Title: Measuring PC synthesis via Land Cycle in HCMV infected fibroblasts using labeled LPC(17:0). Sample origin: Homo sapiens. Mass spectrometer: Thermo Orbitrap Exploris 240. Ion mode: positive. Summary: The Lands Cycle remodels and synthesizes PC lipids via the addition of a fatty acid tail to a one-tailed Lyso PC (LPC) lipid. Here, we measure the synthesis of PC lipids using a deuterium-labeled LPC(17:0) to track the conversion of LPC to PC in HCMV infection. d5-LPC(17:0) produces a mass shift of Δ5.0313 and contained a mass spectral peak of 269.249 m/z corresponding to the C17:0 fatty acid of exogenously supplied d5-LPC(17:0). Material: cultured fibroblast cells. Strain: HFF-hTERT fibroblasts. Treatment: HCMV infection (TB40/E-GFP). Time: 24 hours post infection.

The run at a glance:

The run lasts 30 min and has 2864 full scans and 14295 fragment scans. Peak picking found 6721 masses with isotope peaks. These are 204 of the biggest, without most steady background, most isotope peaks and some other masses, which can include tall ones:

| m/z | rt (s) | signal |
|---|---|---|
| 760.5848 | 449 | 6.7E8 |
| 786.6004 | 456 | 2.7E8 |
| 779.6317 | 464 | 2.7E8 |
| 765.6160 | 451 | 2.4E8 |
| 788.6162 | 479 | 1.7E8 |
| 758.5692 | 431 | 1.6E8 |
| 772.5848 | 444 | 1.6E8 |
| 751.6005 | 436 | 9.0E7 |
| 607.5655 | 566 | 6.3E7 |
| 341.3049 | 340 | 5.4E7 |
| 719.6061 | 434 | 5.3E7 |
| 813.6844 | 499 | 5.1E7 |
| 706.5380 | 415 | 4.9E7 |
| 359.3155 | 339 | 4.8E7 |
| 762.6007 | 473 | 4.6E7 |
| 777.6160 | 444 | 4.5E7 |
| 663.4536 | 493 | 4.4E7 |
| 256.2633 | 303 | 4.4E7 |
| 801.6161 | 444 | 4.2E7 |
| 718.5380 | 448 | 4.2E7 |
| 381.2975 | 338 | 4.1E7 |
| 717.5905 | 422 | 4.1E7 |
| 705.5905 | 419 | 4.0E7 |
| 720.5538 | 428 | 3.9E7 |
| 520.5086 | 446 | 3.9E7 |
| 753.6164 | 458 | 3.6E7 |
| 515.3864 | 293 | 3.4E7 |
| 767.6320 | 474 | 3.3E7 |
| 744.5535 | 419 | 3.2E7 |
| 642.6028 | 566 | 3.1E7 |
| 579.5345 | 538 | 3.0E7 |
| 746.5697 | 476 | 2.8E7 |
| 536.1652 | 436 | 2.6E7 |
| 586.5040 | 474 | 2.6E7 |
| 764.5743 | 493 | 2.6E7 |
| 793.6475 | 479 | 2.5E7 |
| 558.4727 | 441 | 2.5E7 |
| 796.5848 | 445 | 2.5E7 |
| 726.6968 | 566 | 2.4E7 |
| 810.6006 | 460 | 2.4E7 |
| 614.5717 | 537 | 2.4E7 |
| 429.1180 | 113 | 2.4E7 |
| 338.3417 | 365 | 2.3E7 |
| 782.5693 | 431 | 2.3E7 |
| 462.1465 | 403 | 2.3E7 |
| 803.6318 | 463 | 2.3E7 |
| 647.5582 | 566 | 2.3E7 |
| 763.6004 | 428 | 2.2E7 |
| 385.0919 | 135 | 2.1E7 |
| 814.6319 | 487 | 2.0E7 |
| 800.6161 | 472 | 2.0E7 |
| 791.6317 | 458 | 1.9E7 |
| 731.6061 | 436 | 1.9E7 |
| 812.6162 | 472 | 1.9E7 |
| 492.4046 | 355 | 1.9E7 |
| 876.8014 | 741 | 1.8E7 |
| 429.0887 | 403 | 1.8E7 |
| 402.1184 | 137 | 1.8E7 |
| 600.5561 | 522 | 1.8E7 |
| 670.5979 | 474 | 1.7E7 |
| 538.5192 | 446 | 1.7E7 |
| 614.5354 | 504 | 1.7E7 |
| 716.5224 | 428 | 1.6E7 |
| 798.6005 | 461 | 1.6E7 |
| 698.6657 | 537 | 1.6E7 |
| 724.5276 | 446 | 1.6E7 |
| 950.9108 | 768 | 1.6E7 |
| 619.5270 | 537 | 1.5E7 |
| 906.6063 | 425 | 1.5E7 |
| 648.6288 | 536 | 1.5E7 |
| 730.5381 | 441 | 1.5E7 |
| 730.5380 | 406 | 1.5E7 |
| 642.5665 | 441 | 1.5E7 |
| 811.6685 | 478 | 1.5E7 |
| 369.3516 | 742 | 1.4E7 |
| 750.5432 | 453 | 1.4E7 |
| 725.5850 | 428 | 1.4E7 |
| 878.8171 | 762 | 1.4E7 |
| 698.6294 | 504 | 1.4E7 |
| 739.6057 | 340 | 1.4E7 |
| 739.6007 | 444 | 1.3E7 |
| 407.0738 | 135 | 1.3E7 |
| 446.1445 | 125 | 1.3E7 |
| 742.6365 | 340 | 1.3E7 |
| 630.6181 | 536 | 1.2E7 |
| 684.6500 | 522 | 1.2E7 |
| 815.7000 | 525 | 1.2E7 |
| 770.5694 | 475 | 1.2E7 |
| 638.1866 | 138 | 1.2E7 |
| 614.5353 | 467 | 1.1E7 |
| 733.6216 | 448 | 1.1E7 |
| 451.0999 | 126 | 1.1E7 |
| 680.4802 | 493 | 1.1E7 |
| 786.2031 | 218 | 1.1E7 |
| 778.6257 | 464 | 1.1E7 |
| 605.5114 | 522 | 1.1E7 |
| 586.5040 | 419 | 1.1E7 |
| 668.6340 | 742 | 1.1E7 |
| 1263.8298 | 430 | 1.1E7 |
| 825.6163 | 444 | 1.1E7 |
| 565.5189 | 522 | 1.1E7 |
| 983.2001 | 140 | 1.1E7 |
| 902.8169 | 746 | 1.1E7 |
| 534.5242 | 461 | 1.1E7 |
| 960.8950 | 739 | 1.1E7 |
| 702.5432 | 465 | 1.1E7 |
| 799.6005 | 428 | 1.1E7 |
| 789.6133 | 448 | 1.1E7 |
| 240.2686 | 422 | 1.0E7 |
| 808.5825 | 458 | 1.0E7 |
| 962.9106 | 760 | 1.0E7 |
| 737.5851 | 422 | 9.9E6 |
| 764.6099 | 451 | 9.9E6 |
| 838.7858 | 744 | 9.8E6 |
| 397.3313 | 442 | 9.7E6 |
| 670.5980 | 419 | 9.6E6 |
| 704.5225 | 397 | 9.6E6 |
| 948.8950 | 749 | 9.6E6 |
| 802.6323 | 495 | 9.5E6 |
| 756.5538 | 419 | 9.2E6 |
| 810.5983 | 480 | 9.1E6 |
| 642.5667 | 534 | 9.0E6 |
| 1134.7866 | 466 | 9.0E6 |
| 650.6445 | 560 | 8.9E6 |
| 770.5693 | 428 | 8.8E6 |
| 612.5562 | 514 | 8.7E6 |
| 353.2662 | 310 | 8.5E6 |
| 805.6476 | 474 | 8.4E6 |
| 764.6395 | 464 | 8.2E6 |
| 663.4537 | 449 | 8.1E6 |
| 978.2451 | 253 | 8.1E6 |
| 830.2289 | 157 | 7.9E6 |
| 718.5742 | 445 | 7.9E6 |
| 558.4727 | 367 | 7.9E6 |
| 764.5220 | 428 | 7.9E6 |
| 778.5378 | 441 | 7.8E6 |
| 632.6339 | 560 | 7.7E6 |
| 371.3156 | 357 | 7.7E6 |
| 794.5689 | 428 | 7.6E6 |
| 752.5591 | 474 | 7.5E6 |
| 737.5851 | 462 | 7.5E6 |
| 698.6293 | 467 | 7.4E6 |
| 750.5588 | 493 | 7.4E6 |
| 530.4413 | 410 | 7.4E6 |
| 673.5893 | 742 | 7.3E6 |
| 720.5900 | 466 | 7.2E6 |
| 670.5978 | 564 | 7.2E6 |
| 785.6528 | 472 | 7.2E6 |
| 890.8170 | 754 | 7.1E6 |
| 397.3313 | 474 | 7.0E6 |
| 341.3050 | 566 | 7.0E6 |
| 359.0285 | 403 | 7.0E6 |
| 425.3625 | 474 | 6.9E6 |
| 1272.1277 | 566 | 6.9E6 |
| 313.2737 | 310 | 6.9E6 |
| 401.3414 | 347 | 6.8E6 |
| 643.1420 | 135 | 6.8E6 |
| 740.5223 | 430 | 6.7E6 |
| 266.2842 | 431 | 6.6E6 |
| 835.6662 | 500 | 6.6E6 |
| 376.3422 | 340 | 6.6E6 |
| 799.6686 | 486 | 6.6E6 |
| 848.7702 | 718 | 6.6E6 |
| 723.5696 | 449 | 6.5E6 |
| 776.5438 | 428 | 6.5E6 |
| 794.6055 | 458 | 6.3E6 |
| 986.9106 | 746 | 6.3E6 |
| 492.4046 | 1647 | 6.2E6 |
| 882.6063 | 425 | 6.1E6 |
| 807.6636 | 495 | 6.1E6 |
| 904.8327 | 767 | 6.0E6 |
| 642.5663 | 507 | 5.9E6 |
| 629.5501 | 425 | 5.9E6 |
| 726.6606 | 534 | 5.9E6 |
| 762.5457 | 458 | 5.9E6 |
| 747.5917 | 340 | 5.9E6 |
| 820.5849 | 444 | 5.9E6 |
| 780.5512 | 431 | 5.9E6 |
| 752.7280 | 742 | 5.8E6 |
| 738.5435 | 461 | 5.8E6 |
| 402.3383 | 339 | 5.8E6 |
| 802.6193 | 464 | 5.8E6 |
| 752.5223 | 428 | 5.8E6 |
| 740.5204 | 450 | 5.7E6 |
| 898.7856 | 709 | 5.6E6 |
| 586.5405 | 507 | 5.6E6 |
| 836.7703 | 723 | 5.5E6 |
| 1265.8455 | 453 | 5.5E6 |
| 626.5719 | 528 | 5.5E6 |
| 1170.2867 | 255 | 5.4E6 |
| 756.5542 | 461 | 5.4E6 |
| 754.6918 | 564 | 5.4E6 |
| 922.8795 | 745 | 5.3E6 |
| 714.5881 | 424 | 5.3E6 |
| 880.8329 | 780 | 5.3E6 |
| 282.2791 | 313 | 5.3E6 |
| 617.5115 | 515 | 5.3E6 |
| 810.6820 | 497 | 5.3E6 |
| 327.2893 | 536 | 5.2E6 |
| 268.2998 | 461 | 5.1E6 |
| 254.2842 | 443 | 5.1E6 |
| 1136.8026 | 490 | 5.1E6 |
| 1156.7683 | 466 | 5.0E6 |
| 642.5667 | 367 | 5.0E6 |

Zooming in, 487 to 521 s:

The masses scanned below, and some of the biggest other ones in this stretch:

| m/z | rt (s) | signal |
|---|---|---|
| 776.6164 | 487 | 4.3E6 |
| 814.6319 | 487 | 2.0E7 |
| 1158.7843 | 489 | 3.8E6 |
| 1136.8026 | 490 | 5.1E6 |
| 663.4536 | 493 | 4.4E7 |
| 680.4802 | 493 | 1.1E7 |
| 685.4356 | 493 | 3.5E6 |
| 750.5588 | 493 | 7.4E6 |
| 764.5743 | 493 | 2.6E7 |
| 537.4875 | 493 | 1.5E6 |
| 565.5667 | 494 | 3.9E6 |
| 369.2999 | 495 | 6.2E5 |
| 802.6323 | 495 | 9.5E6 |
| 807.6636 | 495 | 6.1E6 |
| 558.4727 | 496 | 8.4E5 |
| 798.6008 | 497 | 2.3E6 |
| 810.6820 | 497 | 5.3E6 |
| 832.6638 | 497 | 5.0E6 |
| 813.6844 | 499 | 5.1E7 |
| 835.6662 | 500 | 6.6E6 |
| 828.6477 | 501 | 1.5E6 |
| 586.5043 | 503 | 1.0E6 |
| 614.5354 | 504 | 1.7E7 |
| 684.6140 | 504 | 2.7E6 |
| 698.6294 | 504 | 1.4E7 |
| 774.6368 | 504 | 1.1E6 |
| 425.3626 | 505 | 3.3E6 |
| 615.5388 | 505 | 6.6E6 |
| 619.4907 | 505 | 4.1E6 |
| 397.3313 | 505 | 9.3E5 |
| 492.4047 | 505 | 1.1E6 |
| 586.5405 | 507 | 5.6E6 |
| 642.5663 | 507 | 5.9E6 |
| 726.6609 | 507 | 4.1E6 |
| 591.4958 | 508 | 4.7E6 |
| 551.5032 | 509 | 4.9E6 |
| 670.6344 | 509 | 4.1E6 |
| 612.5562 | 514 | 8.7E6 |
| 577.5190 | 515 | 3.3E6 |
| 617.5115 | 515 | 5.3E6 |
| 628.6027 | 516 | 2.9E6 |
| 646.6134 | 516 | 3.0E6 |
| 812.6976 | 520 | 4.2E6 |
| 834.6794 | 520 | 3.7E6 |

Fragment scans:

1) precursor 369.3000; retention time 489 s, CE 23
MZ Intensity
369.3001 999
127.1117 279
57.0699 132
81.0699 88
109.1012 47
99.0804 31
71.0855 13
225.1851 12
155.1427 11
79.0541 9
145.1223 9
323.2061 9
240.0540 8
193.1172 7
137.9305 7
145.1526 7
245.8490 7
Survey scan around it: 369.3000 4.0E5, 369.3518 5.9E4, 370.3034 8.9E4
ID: The ion is C22H41O4+. Confidence 1.00. Likely class: Fatty Acyls. Possibly formed in the source.
Peak formulas, by exact mass: 57.0699 C4H9+; 71.0855 C5H11+; 81.0699 C6H9+; 99.0804 C6H11O+; 109.1012 C8H13+; 127.1117 C8H15O+; 225.1851 C14H25O2+; 369.3001 precursor

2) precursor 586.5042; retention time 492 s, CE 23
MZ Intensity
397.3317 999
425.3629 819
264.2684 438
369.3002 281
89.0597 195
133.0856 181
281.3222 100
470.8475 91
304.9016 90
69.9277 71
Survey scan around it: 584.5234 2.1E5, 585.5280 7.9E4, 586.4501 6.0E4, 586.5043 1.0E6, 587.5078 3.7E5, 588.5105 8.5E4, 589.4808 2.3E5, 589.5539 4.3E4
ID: The ion is C34H68NO6+. Confidence 1.00.
Peak formulas, by exact mass: 264.2684 C18H34N+; 369.3002 C22H41O4+; 397.3317 C24H45O4+; 425.3629 C26H49O4+

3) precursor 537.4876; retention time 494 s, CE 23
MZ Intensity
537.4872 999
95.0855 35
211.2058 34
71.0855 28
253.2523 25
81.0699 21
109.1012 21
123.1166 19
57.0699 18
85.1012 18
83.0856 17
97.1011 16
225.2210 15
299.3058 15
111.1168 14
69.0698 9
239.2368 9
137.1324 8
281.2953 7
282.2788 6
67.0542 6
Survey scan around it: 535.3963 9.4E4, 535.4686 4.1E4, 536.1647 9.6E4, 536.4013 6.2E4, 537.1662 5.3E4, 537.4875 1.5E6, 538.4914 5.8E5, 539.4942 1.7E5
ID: Ion formula probably C34H65O4+.
Peak formulas, by exact mass: 57.0699 C4H9+; 67.0542 C5H7+; 69.0698 C5H9+; 71.0855 C5H11+; 81.0699 C6H9+; 83.0856 C6H11+; 85.1012 C6H13+; 95.0855 C7H11+; 97.1011 C7H13+; 109.1012 C8H13+; 111.1168 C8H15+; 123.1166 C9H15+; 137.1324 C10H17+; 211.2058 C14H27O+; 225.2210 C15H29O+; 239.2368 C16H31O+; 253.2523 C17H33O+; 537.4872 precursor

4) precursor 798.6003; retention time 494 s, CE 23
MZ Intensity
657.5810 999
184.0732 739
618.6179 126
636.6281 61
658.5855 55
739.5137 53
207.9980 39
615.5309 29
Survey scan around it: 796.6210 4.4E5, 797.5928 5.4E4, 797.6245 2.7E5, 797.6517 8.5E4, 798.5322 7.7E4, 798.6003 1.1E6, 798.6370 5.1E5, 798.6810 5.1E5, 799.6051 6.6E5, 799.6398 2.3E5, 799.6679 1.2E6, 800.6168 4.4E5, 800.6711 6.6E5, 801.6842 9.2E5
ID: The ion is C45H85NO8P+. Confidence 0.99.
Peak formulas, by exact mass: 184.0732 C5H15NO4P+; 618.6179 C41H80NO2+; 636.6281 C41H82NO3+; 657.5810 C43H77O4+

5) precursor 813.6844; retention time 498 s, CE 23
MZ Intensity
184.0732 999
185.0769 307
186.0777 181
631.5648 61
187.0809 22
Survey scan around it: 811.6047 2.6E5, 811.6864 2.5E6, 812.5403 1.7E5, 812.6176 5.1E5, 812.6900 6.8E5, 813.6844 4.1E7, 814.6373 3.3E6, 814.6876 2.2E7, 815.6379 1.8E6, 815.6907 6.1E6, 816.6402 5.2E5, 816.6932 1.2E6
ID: [M+H]+ of SM 42:2;O2, C47H93N2O6P (rule-based lipid annotation). Sum composition; the individual chains are not resolved.
Peak formulas, by exact mass: 184.0732 C5H15NO4P+

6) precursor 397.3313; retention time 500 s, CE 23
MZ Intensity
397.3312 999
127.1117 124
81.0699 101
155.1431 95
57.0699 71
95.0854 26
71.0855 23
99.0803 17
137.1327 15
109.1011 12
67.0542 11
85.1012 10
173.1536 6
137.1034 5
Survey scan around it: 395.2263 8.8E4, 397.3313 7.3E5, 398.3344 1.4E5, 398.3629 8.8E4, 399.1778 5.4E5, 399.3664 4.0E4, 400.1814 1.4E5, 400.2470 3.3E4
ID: The ion is C24H45O4+. Confidence 0.99. Likely class: Fatty Acyls. Possibly formed in the source.
Peak formulas, by exact mass: 57.0699 C4H9+; 67.0542 C5H7+; 71.0855 C5H11+; 81.0699 C6H9+; 85.1012 C6H13+; 95.0854 C7H11+; 99.0803 C6H11O+; 109.1011 C8H13+; 127.1117 C8H15O+; 137.1327 C10H17+; 155.1431 C10H19O+; 173.1536 C10H21O2+; 397.3312 precursor

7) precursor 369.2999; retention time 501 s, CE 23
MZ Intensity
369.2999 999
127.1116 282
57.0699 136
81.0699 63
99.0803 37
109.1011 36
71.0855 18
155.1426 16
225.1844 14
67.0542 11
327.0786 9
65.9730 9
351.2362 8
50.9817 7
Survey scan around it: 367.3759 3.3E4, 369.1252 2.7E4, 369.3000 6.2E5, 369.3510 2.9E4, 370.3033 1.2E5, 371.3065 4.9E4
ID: The ion is C22H41O4+. Confidence 1.00. Likely class: Fatty Acyls. Possibly formed in the source.
Peak formulas, by exact mass: 57.0699 C4H9+; 71.0855 C5H11+; 81.0699 C6H9+; 99.0803 C6H11O+; 109.1011 C8H13+; 127.1116 C8H15O+; 155.1426 C10H19O+; 225.1844 C14H25O2+; 369.2999 precursor

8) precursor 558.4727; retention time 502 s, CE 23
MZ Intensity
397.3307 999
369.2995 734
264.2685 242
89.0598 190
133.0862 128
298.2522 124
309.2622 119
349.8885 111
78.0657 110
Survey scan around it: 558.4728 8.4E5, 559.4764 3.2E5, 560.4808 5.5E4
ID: The ion is C32H64NO6+. Confidence 1.00. Likely class: Glycerolipids.
Peak formulas, by exact mass: 264.2685 C18H34N+; 298.2522 C21H32N+; 369.2995 C22H41O4+; 397.3307 C24H45O4+

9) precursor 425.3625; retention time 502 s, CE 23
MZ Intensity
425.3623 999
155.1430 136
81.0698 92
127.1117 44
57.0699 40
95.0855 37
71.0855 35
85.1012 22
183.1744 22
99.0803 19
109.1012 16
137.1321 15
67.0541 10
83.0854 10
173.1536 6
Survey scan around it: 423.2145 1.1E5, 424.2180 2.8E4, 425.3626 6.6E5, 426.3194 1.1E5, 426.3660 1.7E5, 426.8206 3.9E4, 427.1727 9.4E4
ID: The ion is C26H49O4+. Possibly formed in the source. Confidence 1.00.
Peak formulas, by exact mass: 57.0699 C4H9+; 67.0541 C5H7+; 71.0855 C5H11+; 81.0698 C6H9+; 83.0854 C6H11+; 85.1012 C6H13+; 95.0855 C7H11+; 99.0803 C6H11O+; 109.1012 C8H13+; 127.1117 C8H15O+; 137.1321 C10H17+; 155.1430 C10H19O+; 173.1536 C10H21O2+; 183.1744 C12H23O+; 425.3623 precursor

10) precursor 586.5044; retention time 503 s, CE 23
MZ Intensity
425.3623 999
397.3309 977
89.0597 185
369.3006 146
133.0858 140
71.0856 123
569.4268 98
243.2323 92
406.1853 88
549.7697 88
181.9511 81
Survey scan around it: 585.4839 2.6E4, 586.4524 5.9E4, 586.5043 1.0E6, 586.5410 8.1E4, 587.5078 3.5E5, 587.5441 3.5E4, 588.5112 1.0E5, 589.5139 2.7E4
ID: Ion formula probably C34H68NO6+.
Peak formulas, by exact mass: 71.0856 C5H11+; 243.2323 C15H31O2+; 369.3006 C22H41O4+; 397.3309 C24H45O4+; 425.3623 C26H49O4+

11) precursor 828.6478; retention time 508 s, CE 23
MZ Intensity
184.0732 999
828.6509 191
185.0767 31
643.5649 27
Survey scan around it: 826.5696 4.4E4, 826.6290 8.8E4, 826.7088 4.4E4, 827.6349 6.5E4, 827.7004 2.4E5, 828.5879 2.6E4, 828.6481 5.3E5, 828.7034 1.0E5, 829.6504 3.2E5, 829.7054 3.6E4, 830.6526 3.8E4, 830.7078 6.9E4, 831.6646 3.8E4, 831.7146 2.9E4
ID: The ion is C47H91NO8P+. Confidence 0.99.
Peak formulas, by exact mass: 184.0732 C5H15NO4P+; 828.6509 precursor

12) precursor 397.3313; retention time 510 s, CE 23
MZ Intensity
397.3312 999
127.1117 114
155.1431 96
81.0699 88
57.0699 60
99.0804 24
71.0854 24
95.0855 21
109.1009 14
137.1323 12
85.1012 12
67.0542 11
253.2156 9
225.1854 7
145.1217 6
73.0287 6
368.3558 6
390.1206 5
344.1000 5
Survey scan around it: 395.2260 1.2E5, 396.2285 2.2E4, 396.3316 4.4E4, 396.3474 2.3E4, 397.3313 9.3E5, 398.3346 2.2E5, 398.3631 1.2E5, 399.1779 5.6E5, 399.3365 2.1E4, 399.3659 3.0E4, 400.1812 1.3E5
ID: The ion is C24H45O4+. Possibly formed in the source. Confidence 0.99.
Peak formulas, by exact mass: 57.0699 C4H9+; 67.0542 C5H7+; 71.0854 C5H11+; 73.0287 C3H5O2+; 81.0699 C6H9+; 85.1012 C6H13+; 95.0855 C7H11+; 99.0804 C6H11O+; 109.1009 C8H13+; 127.1117 C8H15O+; 137.1323 C10H17+; 145.1217 C8H17O2+; 155.1431 C10H19O+; 225.1854 C14H25O2+; 253.2156 C16H29O2+; 397.3312 precursor

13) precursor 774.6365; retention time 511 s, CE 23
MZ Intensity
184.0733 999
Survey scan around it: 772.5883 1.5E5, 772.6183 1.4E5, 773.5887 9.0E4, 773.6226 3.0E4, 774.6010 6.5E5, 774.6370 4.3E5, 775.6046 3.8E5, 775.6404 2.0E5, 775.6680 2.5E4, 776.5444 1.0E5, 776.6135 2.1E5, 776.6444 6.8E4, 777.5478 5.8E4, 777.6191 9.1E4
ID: Likely formula C44H88NO7P ([M+H]+, ion C44H89NO7P+). Confidence 0.98.
Peak formulas, by exact mass: 184.0733 C5H15NO4P+

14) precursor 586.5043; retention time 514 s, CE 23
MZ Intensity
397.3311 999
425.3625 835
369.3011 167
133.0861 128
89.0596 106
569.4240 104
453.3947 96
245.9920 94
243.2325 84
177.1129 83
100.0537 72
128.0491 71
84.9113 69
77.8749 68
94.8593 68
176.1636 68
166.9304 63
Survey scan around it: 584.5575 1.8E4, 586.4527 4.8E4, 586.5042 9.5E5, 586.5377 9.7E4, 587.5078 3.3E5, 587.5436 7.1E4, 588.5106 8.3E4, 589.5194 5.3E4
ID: Ion formula probably C34H68NO6+.
Peak formulas, by exact mass: 176.1636 C9H22NO2+; 243.2325 C15H31O2+; 397.3311 C24H45O4+; 425.3625 C26H49O4+; 453.3947 C28H53O4+

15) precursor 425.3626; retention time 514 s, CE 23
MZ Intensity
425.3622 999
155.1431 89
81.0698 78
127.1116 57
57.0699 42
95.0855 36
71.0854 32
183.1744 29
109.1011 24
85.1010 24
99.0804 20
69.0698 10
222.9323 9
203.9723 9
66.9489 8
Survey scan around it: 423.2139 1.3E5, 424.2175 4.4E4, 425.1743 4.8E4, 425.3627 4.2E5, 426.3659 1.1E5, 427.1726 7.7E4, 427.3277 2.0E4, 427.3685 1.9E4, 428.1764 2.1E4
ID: The ion is C26H49O4+. Possibly formed in the source. Confidence 1.00.
Peak formulas, by exact mass: 57.0699 C4H9+; 69.0698 C5H9+; 71.0854 C5H11+; 81.0698 C6H9+; 85.1010 C6H13+; 95.0855 C7H11+; 99.0804 C6H11O+; 109.1011 C8H13+; 127.1116 C8H15O+; 155.1431 C10H19O+; 183.1744 C12H23O+; 425.3622 precursor

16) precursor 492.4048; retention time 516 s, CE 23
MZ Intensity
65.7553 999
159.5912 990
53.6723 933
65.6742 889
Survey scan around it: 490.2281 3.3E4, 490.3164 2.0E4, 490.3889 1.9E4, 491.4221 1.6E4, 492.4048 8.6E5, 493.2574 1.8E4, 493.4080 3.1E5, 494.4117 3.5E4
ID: Ion formula probably C30H54NO4+. A better scan would help confirm this. Some main peaks are unassigned, so the spectrum may be mixed.

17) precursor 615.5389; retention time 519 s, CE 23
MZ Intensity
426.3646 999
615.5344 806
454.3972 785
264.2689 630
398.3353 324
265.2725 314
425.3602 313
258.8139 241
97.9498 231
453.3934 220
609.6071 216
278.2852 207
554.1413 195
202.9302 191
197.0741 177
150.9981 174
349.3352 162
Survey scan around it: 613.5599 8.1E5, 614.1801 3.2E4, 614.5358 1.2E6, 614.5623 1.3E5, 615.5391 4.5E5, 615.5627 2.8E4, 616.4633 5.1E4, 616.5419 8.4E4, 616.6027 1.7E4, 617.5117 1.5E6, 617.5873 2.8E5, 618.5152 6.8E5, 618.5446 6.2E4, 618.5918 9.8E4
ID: Ion formula probably C36H72NO6+. What was isolated is the M+1 isotope of that ion.

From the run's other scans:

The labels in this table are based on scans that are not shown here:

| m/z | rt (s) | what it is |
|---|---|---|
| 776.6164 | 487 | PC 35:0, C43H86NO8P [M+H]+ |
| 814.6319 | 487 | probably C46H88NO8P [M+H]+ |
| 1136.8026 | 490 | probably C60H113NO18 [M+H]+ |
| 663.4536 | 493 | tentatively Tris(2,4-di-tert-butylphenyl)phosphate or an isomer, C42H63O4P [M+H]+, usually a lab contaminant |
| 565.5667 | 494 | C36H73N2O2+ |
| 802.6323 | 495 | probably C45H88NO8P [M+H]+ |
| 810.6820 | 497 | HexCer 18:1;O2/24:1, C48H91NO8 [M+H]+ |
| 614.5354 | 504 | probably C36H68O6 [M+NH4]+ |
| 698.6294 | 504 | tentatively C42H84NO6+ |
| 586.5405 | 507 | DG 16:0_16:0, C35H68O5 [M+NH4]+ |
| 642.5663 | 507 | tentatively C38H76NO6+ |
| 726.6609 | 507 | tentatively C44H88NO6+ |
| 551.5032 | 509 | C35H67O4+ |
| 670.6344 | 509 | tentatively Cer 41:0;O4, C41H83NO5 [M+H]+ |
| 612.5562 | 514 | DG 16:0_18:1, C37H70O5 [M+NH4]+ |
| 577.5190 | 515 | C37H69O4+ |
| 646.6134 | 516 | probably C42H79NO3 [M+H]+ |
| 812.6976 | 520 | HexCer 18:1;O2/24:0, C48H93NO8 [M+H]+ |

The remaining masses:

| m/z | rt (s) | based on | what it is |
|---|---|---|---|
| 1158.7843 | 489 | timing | probably [M+Na]+ of the molecule that gives 1136.8026 (C60H113NO18) |
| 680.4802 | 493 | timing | probably [M+NH4]+ of the molecule that gives 663.4536 (tentatively Tris(2,4-di-tert-butylphenyl)phosphate or an isomer), usually a lab contaminant |
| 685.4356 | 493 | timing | probably [M+Na]+ of the molecule that gives 663.4536 (tentatively Tris(2,4-di-tert-butylphenyl)phosphate or an isomer), usually a lab contaminant |
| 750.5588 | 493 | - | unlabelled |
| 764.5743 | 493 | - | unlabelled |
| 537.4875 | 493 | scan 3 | tentatively C34H65O4+ |
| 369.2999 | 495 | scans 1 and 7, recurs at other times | C22H41O4+ (perhaps background, or a peak's tail) |
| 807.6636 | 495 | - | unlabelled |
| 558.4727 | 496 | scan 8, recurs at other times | C32H64NO6+ (perhaps background, or a peak's tail) |
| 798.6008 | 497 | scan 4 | C45H85NO8P+ |
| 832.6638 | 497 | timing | probably [M+Na]+ of the molecule that gives 810.6820 (HexCer 18:1;O2/24:1) |
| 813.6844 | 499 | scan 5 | SM 42:2;O2, C47H93N2O6P [M+H]+ |
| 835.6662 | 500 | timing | probably [M+Na]+ of the molecule that gives 813.6844 (SM 42:2;O2) |
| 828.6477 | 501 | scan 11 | C47H91NO8P+ |
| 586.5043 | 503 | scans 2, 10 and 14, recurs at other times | C34H68NO6+ (perhaps background, or a peak's tail) |
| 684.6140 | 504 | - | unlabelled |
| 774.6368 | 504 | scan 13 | probably C44H88NO7P [M+H]+ |
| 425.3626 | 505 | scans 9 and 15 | C26H49O4+ |
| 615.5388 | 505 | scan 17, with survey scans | probably an isotope peak of 614.5354 |
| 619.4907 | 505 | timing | probably [M+Na]+ of the molecule that gives 614.5354 (C36H68O6) |
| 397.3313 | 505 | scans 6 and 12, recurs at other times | C24H45O4+ (perhaps background, or a peak's tail) |
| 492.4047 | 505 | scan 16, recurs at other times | tentatively C30H54NO4+ (the spectrum may be mixed) (perhaps background, or a peak's tail) |
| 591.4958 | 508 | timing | probably [M+Na]+ of the molecule that gives 586.5405 (DG 16:0_16:0) |
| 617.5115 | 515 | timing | probably [M+Na]+ of the molecule that gives 612.5562 (DG 16:0_18:1) |
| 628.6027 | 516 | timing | probably [M+H-H2O]+ of the molecule that gives 646.6134 (C42H79NO3) |
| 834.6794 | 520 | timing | probably [M+Na]+ of the molecule that gives 812.6976 (HexCer 18:1;O2/24:0) |

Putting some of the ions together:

- At 490 s, 2 masses probably come from one molecule, C60H113NO18: 1136.8026 [M+H]+ and 1158.7843 [M+Na]+.
- At 493 s, 3 masses probably come from one molecule, tentatively Tris(2,4-di-tert-butylphenyl)phosphate or an isomer (C42H63O4P), usually a lab contaminant: 663.4536 [M+H]+, 685.4356 [M+Na]+ and 680.4802 [M+NH4]+.
- At 497 s, 2 masses probably come from one molecule, HexCer 18:1;O2/24:1 (C48H91NO8): 810.6820 [M+H]+ and 832.6638 [M+Na]+.
- At 499 s, 2 masses probably come from one molecule, SM 42:2;O2 (C47H93N2O6P): 813.6844 [M+H]+ and 835.6662 [M+Na]+.
- At 504 s, 2 masses probably come from one molecule, C36H68O6: 614.5354 [M+NH4]+ and 619.4907 [M+Na]+.
- At 507 s, 2 masses probably come from one molecule, DG 16:0_16:0 (C35H68O5): 586.5405 [M+NH4]+ and 591.4958 [M+Na]+.
- At 514 s, 2 masses probably come from one molecule, DG 16:0_18:1 (C37H70O5): 612.5562 [M+NH4]+ and 617.5115 [M+Na]+.
- At 516 s, 2 masses probably come from one molecule, C42H79NO3: 646.6134 [M+H]+ and 628.6027 [M+H-H2O]+.
- At 520 s, 2 masses probably come from one molecule, HexCer 18:1;O2/24:0 (C48H93NO8): 812.6976 [M+H]+ and 834.6794 [M+Na]+.